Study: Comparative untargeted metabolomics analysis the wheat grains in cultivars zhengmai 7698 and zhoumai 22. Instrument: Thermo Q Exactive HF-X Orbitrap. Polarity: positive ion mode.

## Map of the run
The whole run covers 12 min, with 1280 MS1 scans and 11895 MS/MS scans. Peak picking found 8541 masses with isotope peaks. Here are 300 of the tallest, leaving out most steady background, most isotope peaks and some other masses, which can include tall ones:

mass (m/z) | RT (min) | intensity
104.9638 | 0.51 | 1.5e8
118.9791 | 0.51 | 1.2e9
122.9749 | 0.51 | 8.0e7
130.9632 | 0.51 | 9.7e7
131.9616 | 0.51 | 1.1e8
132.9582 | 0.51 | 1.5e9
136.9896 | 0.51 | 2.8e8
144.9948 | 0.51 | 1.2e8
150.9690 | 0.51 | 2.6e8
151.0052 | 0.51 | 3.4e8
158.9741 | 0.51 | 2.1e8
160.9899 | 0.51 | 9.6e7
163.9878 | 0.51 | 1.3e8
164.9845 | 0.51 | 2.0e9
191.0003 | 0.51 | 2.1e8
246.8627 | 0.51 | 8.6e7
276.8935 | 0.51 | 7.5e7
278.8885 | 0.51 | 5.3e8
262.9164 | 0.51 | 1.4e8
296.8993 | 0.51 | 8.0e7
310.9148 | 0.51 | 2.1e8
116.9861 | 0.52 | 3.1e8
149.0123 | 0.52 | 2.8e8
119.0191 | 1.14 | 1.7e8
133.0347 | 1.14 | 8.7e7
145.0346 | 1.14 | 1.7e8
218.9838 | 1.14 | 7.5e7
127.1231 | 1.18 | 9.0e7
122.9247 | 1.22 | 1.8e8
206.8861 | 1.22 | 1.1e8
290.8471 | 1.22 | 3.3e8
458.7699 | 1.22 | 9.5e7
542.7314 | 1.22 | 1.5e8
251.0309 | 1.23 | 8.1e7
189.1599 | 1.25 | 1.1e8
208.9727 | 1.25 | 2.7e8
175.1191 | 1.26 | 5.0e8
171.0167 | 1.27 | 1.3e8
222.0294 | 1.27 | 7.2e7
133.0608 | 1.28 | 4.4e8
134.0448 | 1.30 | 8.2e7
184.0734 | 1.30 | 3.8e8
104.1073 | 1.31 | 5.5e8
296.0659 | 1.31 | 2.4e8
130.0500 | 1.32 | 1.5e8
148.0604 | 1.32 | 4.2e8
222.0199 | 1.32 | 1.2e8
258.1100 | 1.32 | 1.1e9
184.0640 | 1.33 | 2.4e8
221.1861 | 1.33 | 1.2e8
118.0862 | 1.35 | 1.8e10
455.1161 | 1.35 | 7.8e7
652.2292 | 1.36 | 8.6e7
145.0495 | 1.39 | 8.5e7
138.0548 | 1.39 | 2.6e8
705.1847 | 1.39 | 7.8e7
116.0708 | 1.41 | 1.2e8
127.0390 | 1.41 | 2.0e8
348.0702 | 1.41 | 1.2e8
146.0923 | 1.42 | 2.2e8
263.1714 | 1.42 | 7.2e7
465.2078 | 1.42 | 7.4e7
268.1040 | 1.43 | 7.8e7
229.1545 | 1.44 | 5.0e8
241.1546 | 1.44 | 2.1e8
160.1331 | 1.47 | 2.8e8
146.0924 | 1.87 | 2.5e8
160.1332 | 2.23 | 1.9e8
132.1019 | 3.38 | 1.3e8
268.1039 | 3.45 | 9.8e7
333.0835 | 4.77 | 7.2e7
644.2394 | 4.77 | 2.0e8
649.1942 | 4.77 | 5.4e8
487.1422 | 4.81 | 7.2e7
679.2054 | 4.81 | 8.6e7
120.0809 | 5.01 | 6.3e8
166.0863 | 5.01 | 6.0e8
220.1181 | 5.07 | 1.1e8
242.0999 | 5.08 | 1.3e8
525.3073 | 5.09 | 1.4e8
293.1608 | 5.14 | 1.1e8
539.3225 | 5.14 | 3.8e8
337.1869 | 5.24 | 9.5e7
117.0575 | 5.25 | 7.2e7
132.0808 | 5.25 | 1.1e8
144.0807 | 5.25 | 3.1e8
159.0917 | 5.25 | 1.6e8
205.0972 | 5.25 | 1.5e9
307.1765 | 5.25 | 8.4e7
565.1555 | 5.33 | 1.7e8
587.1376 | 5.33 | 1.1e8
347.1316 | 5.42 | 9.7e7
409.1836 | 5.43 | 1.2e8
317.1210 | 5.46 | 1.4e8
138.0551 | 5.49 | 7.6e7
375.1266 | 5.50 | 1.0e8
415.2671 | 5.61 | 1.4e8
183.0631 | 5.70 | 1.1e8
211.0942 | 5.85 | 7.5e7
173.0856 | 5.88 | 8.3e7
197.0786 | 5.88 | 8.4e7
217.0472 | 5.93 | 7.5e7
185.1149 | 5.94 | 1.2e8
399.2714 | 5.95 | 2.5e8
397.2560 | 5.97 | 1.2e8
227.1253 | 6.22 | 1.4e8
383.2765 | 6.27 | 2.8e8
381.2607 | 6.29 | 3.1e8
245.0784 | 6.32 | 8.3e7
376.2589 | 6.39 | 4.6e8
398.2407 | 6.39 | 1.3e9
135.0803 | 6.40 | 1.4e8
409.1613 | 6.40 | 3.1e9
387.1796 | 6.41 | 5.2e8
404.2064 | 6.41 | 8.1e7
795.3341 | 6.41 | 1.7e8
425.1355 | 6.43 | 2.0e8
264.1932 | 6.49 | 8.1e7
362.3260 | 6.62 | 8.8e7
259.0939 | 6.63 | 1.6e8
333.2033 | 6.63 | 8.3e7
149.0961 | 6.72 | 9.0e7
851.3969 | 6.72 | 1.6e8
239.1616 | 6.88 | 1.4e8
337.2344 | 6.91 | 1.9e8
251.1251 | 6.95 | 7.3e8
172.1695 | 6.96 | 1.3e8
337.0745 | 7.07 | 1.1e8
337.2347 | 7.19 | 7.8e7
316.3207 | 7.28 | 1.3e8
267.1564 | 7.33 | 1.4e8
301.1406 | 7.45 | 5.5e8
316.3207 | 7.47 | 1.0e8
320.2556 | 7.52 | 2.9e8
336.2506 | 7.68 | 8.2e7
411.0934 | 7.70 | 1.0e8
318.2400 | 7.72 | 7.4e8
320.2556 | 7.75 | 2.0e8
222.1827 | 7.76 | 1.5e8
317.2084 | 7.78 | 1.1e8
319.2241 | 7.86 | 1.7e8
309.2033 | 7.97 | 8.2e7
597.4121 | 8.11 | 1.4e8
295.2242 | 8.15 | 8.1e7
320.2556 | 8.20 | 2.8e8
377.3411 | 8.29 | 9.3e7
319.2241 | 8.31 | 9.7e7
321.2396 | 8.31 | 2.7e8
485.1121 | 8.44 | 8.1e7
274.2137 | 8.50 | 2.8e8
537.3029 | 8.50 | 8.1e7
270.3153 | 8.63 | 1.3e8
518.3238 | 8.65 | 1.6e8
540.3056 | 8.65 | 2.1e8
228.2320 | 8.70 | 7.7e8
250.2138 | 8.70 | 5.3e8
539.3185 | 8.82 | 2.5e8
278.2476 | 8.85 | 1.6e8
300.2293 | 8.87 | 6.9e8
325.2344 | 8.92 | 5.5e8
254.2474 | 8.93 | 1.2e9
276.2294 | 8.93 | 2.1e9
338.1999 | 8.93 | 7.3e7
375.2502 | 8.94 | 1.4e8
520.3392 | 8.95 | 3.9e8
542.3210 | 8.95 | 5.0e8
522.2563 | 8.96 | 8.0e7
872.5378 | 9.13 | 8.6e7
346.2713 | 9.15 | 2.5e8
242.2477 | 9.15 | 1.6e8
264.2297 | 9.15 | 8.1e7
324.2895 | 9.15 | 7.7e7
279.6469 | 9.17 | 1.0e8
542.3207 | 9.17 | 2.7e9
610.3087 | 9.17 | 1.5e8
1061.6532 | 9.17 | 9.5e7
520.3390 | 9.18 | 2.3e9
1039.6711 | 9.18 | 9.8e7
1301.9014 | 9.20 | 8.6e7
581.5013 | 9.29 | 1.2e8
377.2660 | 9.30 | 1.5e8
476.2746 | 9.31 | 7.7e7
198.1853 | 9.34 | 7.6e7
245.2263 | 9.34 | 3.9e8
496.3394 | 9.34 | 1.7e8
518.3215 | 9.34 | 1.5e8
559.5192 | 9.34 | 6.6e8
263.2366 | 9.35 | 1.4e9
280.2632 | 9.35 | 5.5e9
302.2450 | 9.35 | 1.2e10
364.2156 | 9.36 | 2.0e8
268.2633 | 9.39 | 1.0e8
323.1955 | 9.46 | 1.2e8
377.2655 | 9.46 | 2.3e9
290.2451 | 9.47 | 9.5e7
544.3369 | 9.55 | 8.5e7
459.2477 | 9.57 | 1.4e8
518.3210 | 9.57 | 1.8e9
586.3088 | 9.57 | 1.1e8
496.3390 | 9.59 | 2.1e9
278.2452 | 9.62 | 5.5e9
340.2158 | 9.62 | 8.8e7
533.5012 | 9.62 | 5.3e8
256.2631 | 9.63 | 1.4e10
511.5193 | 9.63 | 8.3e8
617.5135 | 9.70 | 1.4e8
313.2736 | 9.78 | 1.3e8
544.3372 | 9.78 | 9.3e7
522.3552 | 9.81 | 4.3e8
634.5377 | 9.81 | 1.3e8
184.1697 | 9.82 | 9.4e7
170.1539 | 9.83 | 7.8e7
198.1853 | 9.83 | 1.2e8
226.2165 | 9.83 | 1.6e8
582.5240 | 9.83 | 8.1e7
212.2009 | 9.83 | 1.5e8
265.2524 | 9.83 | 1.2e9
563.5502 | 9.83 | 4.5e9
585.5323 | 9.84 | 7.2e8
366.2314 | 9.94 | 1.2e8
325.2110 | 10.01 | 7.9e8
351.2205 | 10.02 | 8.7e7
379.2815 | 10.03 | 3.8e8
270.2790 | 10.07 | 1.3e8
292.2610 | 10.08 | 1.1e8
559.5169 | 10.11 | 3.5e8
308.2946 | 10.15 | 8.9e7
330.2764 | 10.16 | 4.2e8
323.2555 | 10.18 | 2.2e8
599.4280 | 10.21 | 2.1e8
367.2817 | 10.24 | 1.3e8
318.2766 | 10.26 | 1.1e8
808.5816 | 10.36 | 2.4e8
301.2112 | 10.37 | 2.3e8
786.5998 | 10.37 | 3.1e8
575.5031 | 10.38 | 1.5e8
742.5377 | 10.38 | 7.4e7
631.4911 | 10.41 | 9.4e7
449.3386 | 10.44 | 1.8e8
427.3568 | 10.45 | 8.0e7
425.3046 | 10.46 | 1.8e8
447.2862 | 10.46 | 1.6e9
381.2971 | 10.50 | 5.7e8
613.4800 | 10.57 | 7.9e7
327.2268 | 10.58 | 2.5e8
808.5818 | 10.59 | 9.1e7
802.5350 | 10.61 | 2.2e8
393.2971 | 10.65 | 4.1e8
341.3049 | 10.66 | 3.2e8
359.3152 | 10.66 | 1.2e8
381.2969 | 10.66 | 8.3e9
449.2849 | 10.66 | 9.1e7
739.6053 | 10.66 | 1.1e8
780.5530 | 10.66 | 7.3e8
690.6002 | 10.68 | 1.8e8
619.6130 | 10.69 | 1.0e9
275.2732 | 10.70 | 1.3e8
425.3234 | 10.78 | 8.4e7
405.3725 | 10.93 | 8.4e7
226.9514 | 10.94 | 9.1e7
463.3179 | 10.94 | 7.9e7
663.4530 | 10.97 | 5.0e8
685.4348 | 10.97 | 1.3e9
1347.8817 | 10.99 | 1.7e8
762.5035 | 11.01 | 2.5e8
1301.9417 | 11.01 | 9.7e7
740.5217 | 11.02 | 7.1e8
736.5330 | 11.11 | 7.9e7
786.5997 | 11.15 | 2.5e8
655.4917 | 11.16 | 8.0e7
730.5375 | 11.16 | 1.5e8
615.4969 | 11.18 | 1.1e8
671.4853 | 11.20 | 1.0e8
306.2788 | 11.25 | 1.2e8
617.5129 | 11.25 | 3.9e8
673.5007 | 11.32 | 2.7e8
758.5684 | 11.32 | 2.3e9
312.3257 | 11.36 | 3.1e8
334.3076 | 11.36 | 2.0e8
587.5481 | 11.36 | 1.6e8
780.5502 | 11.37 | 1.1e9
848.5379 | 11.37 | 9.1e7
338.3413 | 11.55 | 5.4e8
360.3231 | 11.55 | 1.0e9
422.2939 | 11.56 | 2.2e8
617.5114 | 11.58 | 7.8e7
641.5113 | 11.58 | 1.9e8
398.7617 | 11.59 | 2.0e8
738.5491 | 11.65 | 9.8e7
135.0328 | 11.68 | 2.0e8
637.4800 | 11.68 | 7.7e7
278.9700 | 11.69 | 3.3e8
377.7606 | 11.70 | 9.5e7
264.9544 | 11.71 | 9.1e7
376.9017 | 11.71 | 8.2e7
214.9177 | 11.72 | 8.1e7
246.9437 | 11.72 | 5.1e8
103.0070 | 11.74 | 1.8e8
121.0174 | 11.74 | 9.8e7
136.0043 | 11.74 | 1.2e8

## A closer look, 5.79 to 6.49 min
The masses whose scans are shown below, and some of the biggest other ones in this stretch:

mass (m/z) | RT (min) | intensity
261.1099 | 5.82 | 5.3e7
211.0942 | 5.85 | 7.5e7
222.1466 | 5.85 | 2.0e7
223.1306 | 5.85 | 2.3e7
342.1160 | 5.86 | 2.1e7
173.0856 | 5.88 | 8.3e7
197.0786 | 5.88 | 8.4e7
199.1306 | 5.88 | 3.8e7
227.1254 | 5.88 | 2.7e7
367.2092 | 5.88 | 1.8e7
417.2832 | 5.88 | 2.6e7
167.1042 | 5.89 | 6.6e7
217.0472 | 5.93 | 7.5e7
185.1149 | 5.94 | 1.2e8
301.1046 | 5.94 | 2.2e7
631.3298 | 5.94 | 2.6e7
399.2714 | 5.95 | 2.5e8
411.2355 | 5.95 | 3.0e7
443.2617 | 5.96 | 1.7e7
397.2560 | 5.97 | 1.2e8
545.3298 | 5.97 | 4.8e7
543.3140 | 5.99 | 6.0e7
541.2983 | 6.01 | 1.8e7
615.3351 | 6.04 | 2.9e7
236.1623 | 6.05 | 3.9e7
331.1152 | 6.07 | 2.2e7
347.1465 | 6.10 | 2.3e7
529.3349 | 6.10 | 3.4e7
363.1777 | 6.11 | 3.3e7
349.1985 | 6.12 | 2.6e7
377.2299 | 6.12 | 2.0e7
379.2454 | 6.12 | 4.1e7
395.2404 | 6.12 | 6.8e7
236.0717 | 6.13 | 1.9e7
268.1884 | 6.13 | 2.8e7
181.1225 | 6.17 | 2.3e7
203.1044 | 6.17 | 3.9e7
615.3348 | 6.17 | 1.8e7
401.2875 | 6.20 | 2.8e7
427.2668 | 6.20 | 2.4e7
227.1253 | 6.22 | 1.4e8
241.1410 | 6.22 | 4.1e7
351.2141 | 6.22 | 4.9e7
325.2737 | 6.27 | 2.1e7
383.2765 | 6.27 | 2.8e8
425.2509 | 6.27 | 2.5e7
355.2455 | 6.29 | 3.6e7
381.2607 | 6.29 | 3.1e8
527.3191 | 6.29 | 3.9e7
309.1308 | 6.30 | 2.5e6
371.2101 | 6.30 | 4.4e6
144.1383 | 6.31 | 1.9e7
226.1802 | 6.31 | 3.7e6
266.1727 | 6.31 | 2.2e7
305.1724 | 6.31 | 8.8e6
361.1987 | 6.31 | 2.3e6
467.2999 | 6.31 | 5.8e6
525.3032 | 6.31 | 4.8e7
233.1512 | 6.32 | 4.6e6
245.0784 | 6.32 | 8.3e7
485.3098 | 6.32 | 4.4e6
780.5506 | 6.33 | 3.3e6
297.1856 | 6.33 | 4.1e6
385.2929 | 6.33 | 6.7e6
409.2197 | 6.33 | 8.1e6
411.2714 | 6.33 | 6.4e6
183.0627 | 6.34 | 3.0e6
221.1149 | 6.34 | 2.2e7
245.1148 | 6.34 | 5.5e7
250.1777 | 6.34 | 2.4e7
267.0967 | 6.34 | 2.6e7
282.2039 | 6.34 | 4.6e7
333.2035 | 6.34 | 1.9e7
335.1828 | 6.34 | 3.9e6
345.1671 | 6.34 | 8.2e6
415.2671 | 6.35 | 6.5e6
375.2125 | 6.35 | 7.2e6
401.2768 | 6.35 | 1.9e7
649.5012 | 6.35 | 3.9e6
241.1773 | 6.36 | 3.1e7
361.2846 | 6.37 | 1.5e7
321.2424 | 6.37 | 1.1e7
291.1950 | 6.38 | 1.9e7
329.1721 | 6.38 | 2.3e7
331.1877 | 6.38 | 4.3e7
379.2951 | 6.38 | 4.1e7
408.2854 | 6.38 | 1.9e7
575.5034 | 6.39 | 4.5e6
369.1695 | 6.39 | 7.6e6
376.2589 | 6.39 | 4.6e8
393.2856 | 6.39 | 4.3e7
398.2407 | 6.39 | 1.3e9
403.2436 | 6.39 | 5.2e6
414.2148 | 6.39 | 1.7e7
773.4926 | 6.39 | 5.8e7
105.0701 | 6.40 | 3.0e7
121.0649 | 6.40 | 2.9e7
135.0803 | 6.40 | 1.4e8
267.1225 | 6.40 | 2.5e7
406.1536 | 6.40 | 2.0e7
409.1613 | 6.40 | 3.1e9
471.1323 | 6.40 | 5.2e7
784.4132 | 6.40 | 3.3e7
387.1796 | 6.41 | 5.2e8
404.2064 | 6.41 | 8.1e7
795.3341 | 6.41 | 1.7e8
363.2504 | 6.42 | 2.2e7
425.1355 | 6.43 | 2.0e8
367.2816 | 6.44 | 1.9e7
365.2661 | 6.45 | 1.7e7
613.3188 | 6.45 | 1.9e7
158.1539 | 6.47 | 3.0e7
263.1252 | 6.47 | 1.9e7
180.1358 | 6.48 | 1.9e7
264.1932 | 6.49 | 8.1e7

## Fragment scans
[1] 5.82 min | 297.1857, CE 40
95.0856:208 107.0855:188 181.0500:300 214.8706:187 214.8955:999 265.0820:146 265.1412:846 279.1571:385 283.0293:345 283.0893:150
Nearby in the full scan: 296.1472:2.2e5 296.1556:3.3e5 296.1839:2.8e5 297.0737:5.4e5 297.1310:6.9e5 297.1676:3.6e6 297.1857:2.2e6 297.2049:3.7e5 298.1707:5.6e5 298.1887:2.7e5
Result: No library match. No confident formula. Small ions: 107.0855 C8H11+, 95.0856 C7H11+. The spectrum may be mixed.

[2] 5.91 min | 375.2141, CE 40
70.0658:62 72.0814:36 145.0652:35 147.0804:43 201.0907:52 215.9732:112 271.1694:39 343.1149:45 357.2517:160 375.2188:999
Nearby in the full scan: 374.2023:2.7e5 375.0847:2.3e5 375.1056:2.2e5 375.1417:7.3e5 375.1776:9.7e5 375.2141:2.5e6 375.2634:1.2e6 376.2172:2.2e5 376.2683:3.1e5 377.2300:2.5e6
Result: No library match. No confident formula. Small ions: 72.0814 C4H10N+, 70.0658 C4H8N+. Commonly read as 70.0658 (proline immonium), though other structures fit. The spectrum may be mixed.

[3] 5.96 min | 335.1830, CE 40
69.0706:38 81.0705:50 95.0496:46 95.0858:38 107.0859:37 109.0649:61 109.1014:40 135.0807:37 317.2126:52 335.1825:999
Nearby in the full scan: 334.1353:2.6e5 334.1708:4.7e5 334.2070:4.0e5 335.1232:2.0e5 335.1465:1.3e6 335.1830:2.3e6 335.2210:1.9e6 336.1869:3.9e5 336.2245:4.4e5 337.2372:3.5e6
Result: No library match. No confident formula. Small ions: 135.0807 C9H11O+, 109.1014 C8H13+, 107.0859 C8H11+, 95.0858 C7H11+, 95.0496 C6H7O+, 81.0705 C6H9+, 69.0706 C5H9+. The spectrum may be mixed.

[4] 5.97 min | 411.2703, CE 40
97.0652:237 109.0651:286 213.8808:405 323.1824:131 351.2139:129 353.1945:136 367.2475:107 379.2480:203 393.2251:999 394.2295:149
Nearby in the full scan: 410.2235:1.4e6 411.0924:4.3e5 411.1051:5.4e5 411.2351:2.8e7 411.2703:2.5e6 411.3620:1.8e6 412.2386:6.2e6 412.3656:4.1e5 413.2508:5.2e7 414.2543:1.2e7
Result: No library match. No confident formula. Small ions: 109.0651 C7H9O+, 97.0652 C6H9O+. The spectrum may be mixed.

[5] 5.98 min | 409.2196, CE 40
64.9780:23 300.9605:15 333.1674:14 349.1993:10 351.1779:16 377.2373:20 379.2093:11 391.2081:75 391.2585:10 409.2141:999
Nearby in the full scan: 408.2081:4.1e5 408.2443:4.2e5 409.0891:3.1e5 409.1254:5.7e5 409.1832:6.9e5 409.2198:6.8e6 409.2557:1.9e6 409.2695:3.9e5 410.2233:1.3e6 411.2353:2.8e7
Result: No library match. No confident formula. Precursor loses CH2O to 379.2093, C2H4O2 to 349.1993.

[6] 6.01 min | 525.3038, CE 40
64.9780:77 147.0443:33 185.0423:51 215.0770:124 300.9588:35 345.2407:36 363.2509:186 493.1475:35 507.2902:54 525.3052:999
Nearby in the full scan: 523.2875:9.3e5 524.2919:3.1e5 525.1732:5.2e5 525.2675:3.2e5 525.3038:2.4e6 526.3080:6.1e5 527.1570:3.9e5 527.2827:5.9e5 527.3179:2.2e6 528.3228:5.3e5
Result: Likely formula C26H46O9 ([M+Na]+, ion C26H46NaO9+).
Peaks: 147.0443 C9H7O2+; 185.0423 C6H10NaO5+; 215.0770 C6H15O8+; 345.2407 C20H34NaO3+; 363.2509 C20H36NaO4+; 525.3052 C26H46NaO9+ (precursor)

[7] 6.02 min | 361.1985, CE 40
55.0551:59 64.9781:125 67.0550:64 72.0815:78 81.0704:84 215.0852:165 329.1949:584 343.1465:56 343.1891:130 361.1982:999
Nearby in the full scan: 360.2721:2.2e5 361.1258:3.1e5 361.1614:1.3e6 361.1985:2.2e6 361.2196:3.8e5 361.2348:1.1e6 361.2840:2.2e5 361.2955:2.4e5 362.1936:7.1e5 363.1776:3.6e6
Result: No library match. No confident formula. Small ions: 81.0704 C6H9+, 72.0815 C4H10N+, 67.0550 C5H7+, 55.0551 C4H7+. The spectrum may be mixed.

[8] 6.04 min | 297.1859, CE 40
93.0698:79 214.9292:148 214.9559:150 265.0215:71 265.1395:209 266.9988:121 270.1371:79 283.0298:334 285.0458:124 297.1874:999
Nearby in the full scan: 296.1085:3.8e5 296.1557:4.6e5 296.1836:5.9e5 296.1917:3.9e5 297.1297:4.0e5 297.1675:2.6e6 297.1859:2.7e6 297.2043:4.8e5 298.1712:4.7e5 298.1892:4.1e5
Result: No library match. No confident formula. Small ions: 93.0698 C7H9+. The spectrum may be mixed.

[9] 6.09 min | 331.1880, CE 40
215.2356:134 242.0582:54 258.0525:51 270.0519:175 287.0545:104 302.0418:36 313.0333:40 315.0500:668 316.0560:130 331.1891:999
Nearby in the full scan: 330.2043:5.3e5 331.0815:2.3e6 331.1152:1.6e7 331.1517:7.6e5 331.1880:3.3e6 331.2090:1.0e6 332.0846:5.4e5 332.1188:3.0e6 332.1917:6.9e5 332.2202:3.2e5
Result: Ion formula probably C18H28NaO4+. A better scan would help confirm this. The spectrum may be mixed.

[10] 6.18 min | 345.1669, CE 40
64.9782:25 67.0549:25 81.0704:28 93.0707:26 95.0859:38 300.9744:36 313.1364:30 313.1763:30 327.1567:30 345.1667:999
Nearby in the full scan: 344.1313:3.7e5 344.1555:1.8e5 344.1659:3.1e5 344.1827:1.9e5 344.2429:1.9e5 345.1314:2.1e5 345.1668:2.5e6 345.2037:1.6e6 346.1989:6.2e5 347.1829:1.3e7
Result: Ion formula probably C18H26NaO5+.
Structure candidates for C18H26O5 [M+Na]+, most likely first: Zeranol, CC1CCCC(O)CCCCCc2cc(O)cc(O)c2C(=O)O1 0.29; none of these 0.71
Peaks: 67.0549 C5H7+; 81.0704 C6H9+; 93.0707 C7H9+; 95.0859 C7H11+; 327.1567 C18H24NaO4+; 345.1667 C18H26NaO5+ (precursor)

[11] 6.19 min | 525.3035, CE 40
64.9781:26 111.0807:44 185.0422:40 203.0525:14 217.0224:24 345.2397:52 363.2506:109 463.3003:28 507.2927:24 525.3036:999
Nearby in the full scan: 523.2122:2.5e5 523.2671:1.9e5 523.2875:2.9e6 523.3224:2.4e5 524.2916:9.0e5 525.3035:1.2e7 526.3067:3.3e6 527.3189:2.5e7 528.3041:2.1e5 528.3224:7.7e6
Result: Likely formula C26H46O9 ([M+Na]+, ion C26H46NaO9+).
Peaks: 111.0807 C7H11O+; 185.0422 C6H10NaO5+; 203.0525 C6H12NaO6+; 345.2397 C20H34NaO3+; 363.2506 C20H36NaO4+; 507.2927 C26H44NaO8+; 525.3036 C26H46NaO9+ (precursor)

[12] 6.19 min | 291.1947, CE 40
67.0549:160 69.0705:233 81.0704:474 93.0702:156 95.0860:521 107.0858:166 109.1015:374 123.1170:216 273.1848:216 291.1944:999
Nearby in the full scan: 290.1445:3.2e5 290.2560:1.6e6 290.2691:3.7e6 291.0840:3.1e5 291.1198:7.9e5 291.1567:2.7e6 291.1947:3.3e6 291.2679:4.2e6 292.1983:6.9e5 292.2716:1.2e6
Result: Composition C18H27O3+; not identified further.
Peaks: 67.0549 C5H7+; 69.0705 C5H9+; 81.0704 C6H9+; 93.0702 C7H9+; 95.0860 C7H11+; 107.0858 C8H11+; 109.1015 C8H13+; 123.1170 C9H15+; 273.1848 C18H25O2+; 291.1944 C18H27O3+ (precursor)

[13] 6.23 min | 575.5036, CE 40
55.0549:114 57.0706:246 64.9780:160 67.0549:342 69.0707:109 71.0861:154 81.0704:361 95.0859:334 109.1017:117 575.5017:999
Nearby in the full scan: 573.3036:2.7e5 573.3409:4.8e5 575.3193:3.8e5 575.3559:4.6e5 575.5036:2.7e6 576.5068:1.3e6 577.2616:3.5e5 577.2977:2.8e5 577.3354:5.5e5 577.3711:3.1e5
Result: Likely formula C37H68O5 ([M+H-H2O]+, ion C37H67O4+). Likely class: Glycerolipids.
Peaks: 55.0549 C4H7+; 57.0706 C4H9+; 67.0549 C5H7+; 69.0707 C5H9+; 71.0861 C5H11+; 81.0704 C6H9+; 95.0859 C7H11+; 109.1017 C8H13+; 575.5017 C37H67O4+ (precursor)

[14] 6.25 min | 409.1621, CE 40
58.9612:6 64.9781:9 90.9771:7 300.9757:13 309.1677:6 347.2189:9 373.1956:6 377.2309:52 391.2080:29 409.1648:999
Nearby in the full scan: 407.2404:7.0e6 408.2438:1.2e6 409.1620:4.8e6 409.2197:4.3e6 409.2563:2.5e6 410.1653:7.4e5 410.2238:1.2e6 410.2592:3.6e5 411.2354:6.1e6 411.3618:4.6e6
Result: Ion formula probably C22H26NaO6+. A better scan would help confirm this. The spectrum may be mixed.

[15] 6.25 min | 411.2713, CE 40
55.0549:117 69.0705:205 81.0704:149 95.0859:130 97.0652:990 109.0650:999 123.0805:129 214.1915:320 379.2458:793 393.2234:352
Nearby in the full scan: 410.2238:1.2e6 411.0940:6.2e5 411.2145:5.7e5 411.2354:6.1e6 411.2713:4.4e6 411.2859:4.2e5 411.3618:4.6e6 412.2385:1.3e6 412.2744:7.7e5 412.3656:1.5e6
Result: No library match. No confident formula. Precursor loses CH4O to 379.2458. Small ions: 109.0650 C7H9O+, 97.0652 C6H9O+, 95.0859 C7H11+, 81.0704 C6H9+, 69.0705 C5H9+, 55.0549 C4H7+. The spectrum may be mixed.

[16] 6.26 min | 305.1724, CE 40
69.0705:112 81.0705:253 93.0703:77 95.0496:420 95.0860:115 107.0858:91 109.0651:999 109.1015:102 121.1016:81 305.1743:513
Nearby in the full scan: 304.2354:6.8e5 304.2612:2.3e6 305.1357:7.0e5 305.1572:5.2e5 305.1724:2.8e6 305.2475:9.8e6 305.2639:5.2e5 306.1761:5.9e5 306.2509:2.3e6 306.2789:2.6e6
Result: Likely formula C16H26O4 ([M+Na]+, ion C16H26NaO4+). The spectrum may be mixed.
Peaks: 69.0705 C5H9+; 81.0705 C6H9+; 93.0703 C7H9+; 95.0496 C6H7O+; 95.0860 C7H11+; 107.0858 C8H11+; 109.0651 C7H9O+; 109.1015 C8H13+; 121.1016 C9H13+; 305.1743 C16H26NaO4+ (precursor)

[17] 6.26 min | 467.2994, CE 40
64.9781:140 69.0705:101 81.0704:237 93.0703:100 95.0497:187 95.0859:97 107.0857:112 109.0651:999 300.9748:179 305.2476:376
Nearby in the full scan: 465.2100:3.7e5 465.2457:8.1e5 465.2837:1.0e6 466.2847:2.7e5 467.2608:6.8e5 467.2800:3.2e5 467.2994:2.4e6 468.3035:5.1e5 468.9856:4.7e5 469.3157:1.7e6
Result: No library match. Tentative formulas, best first: C26H43O7+, score 0.79. Top candidate: [M+H]+ of C26H42O7. Under C26H43O7+: fragment formulas: 305.2476 C20H33O2+, 109.0651 C7H9O+, 107.0857 C8H11+, 95.0859 C7H11+, 95.0497 C6H7O+, 93.0703 C7H9+, 81.0704 C6H9+, 69.0705 C5H9+. Precursor loses C6H10O5 to 305.2476.

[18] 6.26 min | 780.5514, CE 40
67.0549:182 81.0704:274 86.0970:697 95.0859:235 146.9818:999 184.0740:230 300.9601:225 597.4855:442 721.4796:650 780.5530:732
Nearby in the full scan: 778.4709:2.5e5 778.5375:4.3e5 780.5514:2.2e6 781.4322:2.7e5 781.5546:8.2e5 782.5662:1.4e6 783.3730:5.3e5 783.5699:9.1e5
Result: Likely formula C42H80NO8P ([M+Na]+, ion C42H80NNaO8P+). Likely class: Glycerophospholipids.
Peaks: 67.0549 C5H7+; 81.0704 C6H9+; 86.0970 C5H12N+; 95.0859 C7H11+; 146.9818 C2H5NaO4P+; 721.4796 C39H71NaO8P+; 780.5530 C42H80NNaO8P+ (precursor)

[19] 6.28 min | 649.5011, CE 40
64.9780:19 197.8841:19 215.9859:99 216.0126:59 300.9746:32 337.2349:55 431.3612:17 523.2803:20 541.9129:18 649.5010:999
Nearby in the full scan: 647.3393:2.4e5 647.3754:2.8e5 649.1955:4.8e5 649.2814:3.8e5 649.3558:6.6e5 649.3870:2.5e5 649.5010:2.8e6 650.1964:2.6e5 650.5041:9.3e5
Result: Composition C37H70NaO7+; not identified further. A better scan would help confirm this.

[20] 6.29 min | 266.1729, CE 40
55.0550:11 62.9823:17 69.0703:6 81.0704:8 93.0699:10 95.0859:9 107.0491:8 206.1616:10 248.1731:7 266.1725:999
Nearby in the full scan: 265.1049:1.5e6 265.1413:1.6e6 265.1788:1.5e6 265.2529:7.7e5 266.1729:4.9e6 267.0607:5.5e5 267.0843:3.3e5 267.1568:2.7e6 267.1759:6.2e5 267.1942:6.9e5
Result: Likely formula C13H25NO3 ([M+Na]+, ion C13H25NNaO3+). This ion alone may not settle the call.
Peaks: 55.0550 C4H7+; 69.0703 C5H9+; 81.0704 C6H9+; 93.0699 C7H9+; 95.0859 C7H11+; 107.0491 C7H7O+; 266.1725 C13H25NNaO3+ (precursor)

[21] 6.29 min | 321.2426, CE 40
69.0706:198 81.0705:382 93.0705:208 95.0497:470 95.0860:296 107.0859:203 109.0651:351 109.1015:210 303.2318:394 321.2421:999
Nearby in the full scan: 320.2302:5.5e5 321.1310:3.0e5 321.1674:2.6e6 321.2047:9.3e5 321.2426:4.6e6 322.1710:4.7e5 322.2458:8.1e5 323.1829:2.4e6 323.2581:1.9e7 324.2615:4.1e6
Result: Composition C20H33O3+; not identified further.
Peaks: 69.0706 C5H9+; 81.0705 C6H9+; 93.0705 C7H9+; 95.0497 C6H7O+; 95.0860 C7H11+; 107.0859 C8H11+; 109.0651 C7H9O+; 109.1015 C8H13+; 303.2318 C20H31O2+; 321.2421 C20H33O3+ (precursor)

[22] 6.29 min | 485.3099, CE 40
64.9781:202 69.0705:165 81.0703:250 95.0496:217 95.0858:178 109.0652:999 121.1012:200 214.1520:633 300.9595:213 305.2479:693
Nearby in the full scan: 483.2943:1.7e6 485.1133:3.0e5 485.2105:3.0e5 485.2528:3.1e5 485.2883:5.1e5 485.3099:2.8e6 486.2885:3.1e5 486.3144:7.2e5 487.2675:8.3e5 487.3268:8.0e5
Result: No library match. No confident formula. Precursor loses C6H12O6 to 305.2479. Small ions: 121.1012 C9H13+, 109.0652 C7H9O+, 95.0858 C7H11+, 95.0496 C6H7O+, 81.0703 C6H9+, 69.0705 C5H9+.

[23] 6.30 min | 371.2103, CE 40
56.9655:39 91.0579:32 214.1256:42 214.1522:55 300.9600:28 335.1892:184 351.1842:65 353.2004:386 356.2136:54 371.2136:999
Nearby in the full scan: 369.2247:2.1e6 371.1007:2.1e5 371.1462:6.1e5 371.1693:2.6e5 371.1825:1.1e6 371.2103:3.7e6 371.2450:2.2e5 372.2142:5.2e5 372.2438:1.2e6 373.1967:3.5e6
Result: Probably not a sample metabolite as such: calcium adduct ion, CaC18H35O5+.

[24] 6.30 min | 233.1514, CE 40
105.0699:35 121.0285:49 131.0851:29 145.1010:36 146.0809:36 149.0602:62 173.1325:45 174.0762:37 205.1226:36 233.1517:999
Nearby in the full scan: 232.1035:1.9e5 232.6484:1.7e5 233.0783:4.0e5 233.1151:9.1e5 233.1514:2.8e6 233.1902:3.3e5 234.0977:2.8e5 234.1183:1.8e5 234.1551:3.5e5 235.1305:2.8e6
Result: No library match. No confident formula. Small ions: 131.0851 C10H11+.

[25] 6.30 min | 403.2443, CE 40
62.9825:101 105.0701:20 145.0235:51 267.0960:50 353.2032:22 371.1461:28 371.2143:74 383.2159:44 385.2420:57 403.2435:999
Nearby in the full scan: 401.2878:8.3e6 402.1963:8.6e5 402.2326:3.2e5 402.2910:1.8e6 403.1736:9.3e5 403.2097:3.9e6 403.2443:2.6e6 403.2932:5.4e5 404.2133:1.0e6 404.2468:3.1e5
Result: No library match. No confident formula. Small ions: 105.0701 C8H9+. The spectrum may be mixed.

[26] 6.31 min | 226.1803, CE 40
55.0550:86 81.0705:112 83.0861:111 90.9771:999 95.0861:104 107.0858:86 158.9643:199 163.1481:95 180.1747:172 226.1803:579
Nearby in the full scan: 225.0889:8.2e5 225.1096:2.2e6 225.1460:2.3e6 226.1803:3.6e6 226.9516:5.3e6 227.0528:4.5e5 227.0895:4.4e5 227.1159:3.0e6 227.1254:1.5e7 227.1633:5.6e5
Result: Ion formula probably C13H24NO2+. Some main peaks are unassigned, so the spectrum may be mixed.

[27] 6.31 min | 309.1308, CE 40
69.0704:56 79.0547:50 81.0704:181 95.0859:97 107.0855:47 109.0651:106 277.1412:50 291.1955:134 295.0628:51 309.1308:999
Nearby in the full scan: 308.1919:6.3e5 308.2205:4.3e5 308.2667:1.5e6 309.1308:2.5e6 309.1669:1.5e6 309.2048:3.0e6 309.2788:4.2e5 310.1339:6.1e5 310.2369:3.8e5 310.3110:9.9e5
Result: Ion formula probably C14H22NaO6+. The spectrum may be mixed.
Peaks: 69.0704 C5H9+; 79.0547 C6H7+; 81.0704 C6H9+; 95.0859 C7H11+; 107.0855 C8H11+; 109.0651 C7H9O+; 309.1308 C14H22NaO6+ (precursor)

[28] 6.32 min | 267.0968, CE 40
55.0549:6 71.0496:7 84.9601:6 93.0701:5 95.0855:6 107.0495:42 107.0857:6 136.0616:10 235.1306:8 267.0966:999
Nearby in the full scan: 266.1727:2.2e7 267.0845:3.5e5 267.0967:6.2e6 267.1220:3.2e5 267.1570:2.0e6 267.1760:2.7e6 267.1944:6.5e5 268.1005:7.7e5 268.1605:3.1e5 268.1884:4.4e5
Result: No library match. No confident formula. Small ions: 107.0857 C8H11+, 107.0495 C7H7O+, 95.0855 C7H11+, 93.0701 C7H9+, 71.0496 C4H7O+, 55.0549 C4H7+. The spectrum may be mixed.

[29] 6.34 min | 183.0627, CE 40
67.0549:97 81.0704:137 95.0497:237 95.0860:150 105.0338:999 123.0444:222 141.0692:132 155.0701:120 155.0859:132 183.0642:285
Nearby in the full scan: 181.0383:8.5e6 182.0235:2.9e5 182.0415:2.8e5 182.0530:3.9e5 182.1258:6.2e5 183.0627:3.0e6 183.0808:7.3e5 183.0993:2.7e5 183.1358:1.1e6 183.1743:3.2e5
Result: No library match. Tentative formulas, best first: C7H12NaO4+, score 0.13. Small ions: 81.0704 C6H9+, 67.0549 C5H7+.

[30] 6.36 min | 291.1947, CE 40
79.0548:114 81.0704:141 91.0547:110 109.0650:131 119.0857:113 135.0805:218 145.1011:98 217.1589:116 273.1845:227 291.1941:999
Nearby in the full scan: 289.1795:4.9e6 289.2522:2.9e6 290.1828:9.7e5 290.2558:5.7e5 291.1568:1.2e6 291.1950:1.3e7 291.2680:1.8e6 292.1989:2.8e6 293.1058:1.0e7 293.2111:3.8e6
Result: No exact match. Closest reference: FA 18:2;O3 ([M+H-2H2O]+ 293.2111), shifted by -2.0157 (-H2). That gives C18H27O3+. The formula is firmer than the structure.
Peaks: 79.0548 C6H7+; 81.0704 C6H9+; 91.0547 C7H7+; 109.0650 C7H9O+; 119.0857 C9H11+; 135.0805 C9H11O+; 145.1011 C11H13+; 273.1845 C18H25O2+; 291.1941 C18H27O3+ (precursor)

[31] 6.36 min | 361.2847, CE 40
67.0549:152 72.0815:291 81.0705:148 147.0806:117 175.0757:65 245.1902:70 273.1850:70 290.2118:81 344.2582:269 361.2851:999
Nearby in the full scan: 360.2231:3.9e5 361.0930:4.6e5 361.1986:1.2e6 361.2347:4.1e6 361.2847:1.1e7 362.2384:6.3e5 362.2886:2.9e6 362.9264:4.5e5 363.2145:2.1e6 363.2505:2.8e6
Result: Ion formula probably C22H37N2O2+.
Peaks: 67.0549 C5H7+; 72.0815 C4H10N+; 81.0705 C6H9+; 147.0806 C10H11O+; 175.0757 C11H11O2+; 245.1902 C17H25O+; 273.1850 C18H25O2+; 290.2118 C18H28NO2+; 344.2582 C22H34NO2+; 361.2851 C22H37N2O2+ (precursor)

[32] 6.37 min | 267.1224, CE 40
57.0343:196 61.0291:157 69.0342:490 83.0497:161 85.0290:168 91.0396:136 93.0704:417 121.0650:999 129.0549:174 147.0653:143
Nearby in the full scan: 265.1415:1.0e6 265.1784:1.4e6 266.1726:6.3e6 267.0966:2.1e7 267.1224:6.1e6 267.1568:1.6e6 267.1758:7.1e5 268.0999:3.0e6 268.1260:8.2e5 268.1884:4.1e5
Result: Composition C14H19O5+; not identified further.
Structure candidates for C14H20O6 [M+H-H2O]+, most likely first: Cc1ccc(C2OC(CO)C(O)C(C(O)CO)O2)cc1 0.06; Cc1ccc(C2OCC(O)C(C(O)C(O)CO)O2)cc1 0.06; none of these 0.88
Peaks: 57.0343 C3H5O+; 61.0291 C2H5O2+; 69.0342 C4H5O+; 83.0497 C5H7O+; 85.0290 C4H5O2+; 91.0396 C3H7O3+; 93.0704 C7H9+; 121.0650 C8H9O+; 129.0549 C6H9O3+; 147.0653 C6H11O4+

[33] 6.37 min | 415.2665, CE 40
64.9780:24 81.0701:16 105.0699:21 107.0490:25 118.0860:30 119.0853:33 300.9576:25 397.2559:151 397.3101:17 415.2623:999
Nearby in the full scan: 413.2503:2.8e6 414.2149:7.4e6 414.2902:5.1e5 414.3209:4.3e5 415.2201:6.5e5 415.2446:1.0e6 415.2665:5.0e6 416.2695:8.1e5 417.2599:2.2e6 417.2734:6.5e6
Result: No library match. No confident formula. Precursor loses H2O to 397.2559. Small ions: 119.0853 C9H11+, 118.0860 C5H12NO2+, 105.0699 C8H9+, 81.0701 C6H9+.

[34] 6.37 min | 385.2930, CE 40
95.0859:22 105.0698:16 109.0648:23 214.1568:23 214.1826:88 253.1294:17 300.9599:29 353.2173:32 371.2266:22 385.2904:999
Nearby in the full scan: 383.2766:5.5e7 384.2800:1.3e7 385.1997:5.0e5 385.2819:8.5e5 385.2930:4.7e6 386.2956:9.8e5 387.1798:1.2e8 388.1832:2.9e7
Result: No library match. No confident formula. Small ions: 105.0698 C8H9+, 95.0859 C7H11+.

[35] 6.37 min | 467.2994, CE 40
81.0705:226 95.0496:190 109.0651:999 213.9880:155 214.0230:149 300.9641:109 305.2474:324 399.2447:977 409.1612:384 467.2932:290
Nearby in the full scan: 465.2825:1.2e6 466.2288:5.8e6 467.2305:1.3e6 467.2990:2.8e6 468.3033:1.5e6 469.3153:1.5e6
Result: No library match. No confident formula. Precursor loses C6H10O5 to 305.2474. Small ions: 109.0651 C7H9O+, 95.0496 C6H7O+, 81.0705 C6H9+.

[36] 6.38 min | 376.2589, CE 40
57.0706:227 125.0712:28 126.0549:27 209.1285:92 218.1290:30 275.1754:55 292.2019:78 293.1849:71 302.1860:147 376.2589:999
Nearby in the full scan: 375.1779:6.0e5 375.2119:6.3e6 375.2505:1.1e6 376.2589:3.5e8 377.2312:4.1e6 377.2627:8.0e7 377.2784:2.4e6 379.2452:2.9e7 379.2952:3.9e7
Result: Composition C21H34N3O3+; not identified further. Likely class: Benzene and substituted derivatives.
Peaks: 57.0706 C4H9+; 125.0712 C6H9N2O+; 126.0549 C6H8NO2+; 209.1285 C11H17N2O2+; 218.1290 C12H16N3O+; 275.1754 C16H23N2O2+; 292.2019 C16H26N3O2+; 302.1860 C17H24N3O2+; 376.2589 C21H34N3O3+ (precursor)

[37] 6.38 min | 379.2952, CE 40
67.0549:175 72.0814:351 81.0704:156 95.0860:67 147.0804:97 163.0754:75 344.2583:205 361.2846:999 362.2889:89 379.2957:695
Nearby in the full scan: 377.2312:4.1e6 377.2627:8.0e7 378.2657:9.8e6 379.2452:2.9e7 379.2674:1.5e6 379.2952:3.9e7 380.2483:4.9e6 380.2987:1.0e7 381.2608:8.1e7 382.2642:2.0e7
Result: Likely formula C22H38N2O3 ([M+H]+, ion C22H39N2O3+).
Peaks: 67.0549 C5H7+; 72.0814 C4H10N+; 81.0704 C6H9+; 95.0860 C7H11+; 147.0804 C10H11O+; 163.0754 C10H11O2+; 344.2583 C22H34NO2+; 361.2846 C22H37N2O2+; 379.2957 C22H39N2O3+ (precursor)

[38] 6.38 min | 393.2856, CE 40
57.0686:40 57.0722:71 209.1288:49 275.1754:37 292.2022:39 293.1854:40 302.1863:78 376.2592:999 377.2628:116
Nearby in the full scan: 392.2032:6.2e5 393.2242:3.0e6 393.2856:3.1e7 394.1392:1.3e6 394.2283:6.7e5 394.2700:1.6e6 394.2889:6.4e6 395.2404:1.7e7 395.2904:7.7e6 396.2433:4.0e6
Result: Appears at about the same time as scan 36, and together they fit one molecule, C21H33N3O3, as [M+H]+ there and [M+NH4]+ here. Tentatively CC(C)(C)C(=O)Nc1cc(NC(=O)C(C)(C)C)cc(NC(=O)C(C)(C)C)c1 (C21H33N3O3, [M+NH4]+). Likely class: Benzene and substituted derivatives.
Structure candidates for C21H33N3O3 [M+NH4]+, most likely first: CC(C)(C)C(=O)Nc1cc(NC(=O)C(C)(C)C)cc(NC(=O)C(C)(C)C)c1 0.66; N-[3,5-bis(2-methylbutanoylamino)phenyl]-2-methylbutanamide, CCC(C)C(=O)Nc1cc(NC(=O)C(C)CC)cc(NC(=O)C(C)CC)c1 0.05; none of these 0.29
Peaks: 209.1288 C11H17N2O2+; 376.2592 C21H34N3O3+

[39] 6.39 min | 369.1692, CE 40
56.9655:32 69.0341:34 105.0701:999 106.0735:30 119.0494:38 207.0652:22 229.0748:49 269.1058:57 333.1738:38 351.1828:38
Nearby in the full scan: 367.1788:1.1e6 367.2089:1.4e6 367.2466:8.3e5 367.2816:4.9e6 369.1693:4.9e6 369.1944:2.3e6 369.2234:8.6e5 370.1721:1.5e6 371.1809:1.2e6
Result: Composition C22H25O5+; not identified further.
Peaks: 105.0701 C8H9+

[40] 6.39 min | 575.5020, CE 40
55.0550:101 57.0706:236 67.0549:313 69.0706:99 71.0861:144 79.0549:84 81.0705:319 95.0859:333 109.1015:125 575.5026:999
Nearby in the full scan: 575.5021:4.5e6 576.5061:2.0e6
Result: Likely formula C37H68O5 ([M+H-H2O]+, ion C37H67O4+). Likely class: Glycerolipids.
Peaks: 55.0550 C4H7+; 57.0706 C4H9+; 67.0549 C5H7+; 69.0706 C5H9+; 71.0861 C5H11+; 79.0549 C6H7+; 81.0705 C6H9+; 95.0859 C7H11+; 109.1015 C8H13+; 575.5026 C37H67O4+ (precursor)

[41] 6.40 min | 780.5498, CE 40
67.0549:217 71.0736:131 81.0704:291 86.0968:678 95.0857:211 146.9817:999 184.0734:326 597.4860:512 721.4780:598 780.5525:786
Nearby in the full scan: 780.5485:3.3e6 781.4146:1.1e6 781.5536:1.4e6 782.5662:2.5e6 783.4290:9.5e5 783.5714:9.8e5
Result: Likely formula C42H80NO8P ([M+Na]+, ion C42H80NNaO8P+). Likely class: Glycerophospholipids.
Peaks: 67.0549 C5H7+; 81.0704 C6H9+; 86.0968 C5H12N+; 95.0857 C7H11+; 146.9817 C2H5NaO4P+; 721.4780 C39H71NaO8P+; 780.5525 C42H80NNaO8P+ (precursor)

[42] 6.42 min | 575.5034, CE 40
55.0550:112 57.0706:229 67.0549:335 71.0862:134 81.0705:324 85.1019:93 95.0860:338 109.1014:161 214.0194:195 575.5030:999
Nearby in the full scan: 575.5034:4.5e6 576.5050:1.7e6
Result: Likely formula C37H68O5 ([M+H-H2O]+, ion C37H67O4+). Likely class: Glycerolipids.
Peaks: 55.0550 C4H7+; 57.0706 C4H9+; 67.0549 C5H7+; 71.0862 C5H11+; 81.0705 C6H9+; 85.1019 C6H13+; 95.0860 C7H11+; 109.1014 C8H13+; 575.5030 C37H67O4+ (precursor)

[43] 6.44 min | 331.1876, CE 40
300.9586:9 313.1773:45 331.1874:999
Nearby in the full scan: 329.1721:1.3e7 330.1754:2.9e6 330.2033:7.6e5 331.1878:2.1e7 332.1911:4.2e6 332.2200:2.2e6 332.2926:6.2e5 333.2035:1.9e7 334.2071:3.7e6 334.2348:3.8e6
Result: Ion formula probably C18H28NaO4+. A better scan would help confirm this.
Peaks: 313.1773 C18H26NaO3+; 331.1874 C18H28NaO4+ (precursor)

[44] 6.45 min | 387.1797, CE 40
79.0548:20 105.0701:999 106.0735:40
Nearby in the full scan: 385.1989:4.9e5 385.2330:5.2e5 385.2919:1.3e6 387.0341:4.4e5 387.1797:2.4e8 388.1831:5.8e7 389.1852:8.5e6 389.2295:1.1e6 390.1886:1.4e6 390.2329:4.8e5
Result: This mass peaks at the same time as that of scan 14, and the two masses fit one molecule, C22H26O6, as [M+Na]+ there and [M+H]+ here. Tentatively Cc1ccc(C2OC3COC(c4ccc(C)cc4)OC3C(C(O)CO)O2)cc1 (C22H26O6, [M+H]+).
Structure candidates for C22H26O6 [M+H]+, most likely first: Cc1ccc(C2OC3COC(c4ccc(C)cc4)OC3C(C(O)CO)O2)cc1 0.59; none of these 0.41
Peaks: 105.0701 C8H9+

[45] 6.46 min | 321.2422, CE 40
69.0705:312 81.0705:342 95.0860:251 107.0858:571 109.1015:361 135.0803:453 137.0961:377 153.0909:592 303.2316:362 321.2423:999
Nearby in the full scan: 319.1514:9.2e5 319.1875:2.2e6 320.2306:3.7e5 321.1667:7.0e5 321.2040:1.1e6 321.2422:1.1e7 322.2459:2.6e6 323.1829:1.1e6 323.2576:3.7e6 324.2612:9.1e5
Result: Composition C20H33O3+; not identified further.
Peaks: 69.0705 C5H9+; 81.0705 C6H9+; 95.0860 C7H11+; 107.0858 C8H11+; 109.1015 C8H13+; 135.0803 C9H11O+; 137.0961 C9H13O+; 153.0909 C9H13O2+; 303.2316 C20H31O2+; 321.2423 C20H33O3+ (precursor)

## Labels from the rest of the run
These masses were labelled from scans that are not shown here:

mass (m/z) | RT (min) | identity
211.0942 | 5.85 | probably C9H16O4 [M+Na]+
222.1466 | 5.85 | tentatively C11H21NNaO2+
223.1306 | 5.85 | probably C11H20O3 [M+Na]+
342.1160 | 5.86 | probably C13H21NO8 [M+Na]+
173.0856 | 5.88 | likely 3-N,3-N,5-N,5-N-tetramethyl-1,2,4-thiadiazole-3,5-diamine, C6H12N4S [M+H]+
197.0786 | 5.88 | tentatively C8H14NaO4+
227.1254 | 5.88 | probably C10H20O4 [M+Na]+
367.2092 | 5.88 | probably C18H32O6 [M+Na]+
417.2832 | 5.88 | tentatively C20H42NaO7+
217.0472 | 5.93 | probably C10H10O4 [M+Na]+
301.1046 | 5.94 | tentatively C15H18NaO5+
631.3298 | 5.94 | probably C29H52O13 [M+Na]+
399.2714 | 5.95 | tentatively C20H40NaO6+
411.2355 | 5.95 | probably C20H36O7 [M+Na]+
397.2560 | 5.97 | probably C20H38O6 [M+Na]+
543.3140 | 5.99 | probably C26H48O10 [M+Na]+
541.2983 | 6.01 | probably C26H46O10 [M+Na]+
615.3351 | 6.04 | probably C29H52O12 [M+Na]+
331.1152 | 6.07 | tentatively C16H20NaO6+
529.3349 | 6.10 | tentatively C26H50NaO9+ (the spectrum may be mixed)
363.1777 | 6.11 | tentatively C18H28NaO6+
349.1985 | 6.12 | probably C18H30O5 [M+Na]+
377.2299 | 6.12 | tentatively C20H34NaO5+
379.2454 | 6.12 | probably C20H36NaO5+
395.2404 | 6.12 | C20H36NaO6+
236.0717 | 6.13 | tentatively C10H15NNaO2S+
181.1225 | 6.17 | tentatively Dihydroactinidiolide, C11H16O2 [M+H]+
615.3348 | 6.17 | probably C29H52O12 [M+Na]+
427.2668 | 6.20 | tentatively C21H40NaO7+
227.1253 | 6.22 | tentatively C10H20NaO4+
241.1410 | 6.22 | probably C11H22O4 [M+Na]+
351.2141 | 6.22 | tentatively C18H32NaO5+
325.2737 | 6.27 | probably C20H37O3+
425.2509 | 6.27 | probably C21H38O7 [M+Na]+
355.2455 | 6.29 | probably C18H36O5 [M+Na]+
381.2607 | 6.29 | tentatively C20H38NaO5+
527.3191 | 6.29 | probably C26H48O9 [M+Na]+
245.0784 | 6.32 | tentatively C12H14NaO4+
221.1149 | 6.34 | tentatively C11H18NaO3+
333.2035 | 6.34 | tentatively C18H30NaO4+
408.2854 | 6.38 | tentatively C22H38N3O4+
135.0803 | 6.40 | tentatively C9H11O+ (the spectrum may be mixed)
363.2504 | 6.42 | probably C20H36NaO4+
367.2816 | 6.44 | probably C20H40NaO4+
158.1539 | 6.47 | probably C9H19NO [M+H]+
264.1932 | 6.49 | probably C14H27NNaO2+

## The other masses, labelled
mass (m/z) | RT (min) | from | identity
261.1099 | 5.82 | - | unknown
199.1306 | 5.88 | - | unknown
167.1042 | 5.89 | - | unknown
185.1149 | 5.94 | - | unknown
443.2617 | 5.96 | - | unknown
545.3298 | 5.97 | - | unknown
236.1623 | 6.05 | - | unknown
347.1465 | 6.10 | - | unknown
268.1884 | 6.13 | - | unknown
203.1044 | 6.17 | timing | probably [M+Na]+ of the molecule that gives 181.1225 (tentatively Dihydroactinidiolide)
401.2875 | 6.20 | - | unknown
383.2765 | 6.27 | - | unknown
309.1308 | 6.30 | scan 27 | tentatively C14H22NaO6+ (the spectrum may be mixed)
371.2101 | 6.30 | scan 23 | probably a calcium adduct ion
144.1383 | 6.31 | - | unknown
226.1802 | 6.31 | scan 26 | tentatively C13H24NO2+ (the spectrum may be mixed)
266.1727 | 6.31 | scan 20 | probably C13H25NO3 [M+Na]+
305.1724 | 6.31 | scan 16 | probably C16H26O4 [M+Na]+ (the spectrum may be mixed)
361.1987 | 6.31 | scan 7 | unknown
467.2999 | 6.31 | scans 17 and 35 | unknown
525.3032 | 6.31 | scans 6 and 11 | probably C26H46O9 [M+Na]+
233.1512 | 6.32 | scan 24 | unknown
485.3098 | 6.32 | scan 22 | unknown
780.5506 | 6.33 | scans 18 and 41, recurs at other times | probably C42H80NO8P [M+Na]+ (perhaps background, or a peak's tail)
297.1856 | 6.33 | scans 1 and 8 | unknown
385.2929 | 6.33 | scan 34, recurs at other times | unknown (perhaps background, or a peak's tail)
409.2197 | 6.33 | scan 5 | unknown
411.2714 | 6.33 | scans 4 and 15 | unknown
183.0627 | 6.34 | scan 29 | unknown
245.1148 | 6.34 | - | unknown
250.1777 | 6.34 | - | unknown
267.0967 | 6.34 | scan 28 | unknown
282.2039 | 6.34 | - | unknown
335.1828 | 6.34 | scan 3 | unknown
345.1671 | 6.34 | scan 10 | tentatively C18H26NaO5+
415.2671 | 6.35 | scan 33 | unknown
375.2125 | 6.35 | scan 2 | unknown
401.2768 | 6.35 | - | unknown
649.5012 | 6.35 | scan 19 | probably C37H70NaO7+
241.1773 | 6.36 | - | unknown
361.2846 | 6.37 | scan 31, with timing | probably [M+H-H2O]+ of the molecule that gives 379.2951 (C22H38N2O3)
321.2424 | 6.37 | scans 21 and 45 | C20H33O3+
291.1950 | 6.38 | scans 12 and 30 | C18H27O3+
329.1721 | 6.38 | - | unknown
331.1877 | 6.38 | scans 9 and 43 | tentatively C18H28NaO4+ (the spectrum may be mixed)
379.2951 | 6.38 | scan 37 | probably C22H38N2O3 [M+H]+
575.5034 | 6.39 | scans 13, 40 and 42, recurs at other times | probably C37H68O5 [M+H-H2O]+ (perhaps background, or a peak's tail)
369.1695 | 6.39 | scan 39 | C22H25O5+
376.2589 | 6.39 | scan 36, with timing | probably [M+H]+ of the molecule that gives 393.2856 (C21H33N3O3), usually a lab contaminant
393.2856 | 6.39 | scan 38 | tentatively CC(C)(C)C(=O)Nc1cc(NC(=O)C(C)(C)C)cc(NC(=O)C(C)(C)C)c1, C21H33N3O3 [M+NH4]+, usually a lab contaminant
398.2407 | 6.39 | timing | probably [M+Na]+ of the molecule that gives 393.2856 (C21H33N3O3), usually a lab contaminant
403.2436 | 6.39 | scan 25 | unknown
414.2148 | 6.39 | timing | probably [M+K]+ of the molecule that gives 393.2856 (C21H33N3O3), usually a lab contaminant
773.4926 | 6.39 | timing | probably [2M+Na]+ of the molecule that gives 393.2856 (C21H33N3O3), usually a lab contaminant
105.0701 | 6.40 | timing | probably an in-source fragment of the molecule that gives 387.1796 (C22H26O6)
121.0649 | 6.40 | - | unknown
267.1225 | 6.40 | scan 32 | C14H19O5+
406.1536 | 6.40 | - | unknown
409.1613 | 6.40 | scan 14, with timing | probably [M+Na]+ of the molecule that gives 387.1796 (C22H26O6)
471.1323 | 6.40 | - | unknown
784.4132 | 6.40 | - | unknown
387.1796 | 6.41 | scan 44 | tentatively Cc1ccc(C2OC3COC(c4ccc(C)cc4)OC3C(C(O)CO)O2)cc1, C22H26O6 [M+H]+
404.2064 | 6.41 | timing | probably [M+NH4]+ of the molecule that gives 387.1796 (C22H26O6)
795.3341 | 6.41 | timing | probably [2M+Na]+ of the molecule that gives 387.1796 (C22H26O6)
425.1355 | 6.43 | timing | probably [M+K]+ of the molecule that gives 387.1796 (C22H26O6)
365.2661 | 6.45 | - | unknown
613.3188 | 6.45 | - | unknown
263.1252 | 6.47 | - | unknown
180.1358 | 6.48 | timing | probably [M+Na]+ of the molecule that gives 158.1539 (C9H19NO)

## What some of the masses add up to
- At 6.17 min, 2 masses probably come from one molecule, tentatively Dihydroactinidiolide (C11H16O2): 181.1225 [M+H]+ and 203.1044 [M+Na]+.
- At 6.38 min, 2 masses probably come from one molecule, C22H38N2O3: 379.2951 [M+H]+ and 361.2846 [M+H-H2O]+.
- At 6.39 min, 5 masses probably come from one molecule, tentatively CC(C)(C)C(=O)Nc1cc(NC(=O)C(C)(C)C)cc(NC(=O)C(C)(C)C)c1 (C21H33N3O3), usually a lab contaminant: 393.2856 [M+NH4]+, 376.2589 [M+H]+, 398.2407 [M+Na]+, 414.2148 [M+K]+ and 773.4926 [2M+Na]+.
- At 6.41 min, 6 masses probably come from one molecule, tentatively Cc1ccc(C2OC3COC(c4ccc(C)cc4)OC3C(C(O)CO)O2)cc1 (C22H26O6): 387.1796 [M+H]+, 409.1613 [M+Na]+, 404.2064 [M+NH4]+, 425.1355 [M+K]+, 795.3341 [2M+Na]+ and 105.0701 fragment.
- At 6.47 min, 2 masses probably come from one molecule, C9H19NO: 158.1539 [M+H]+ and 180.1358 [M+Na]+.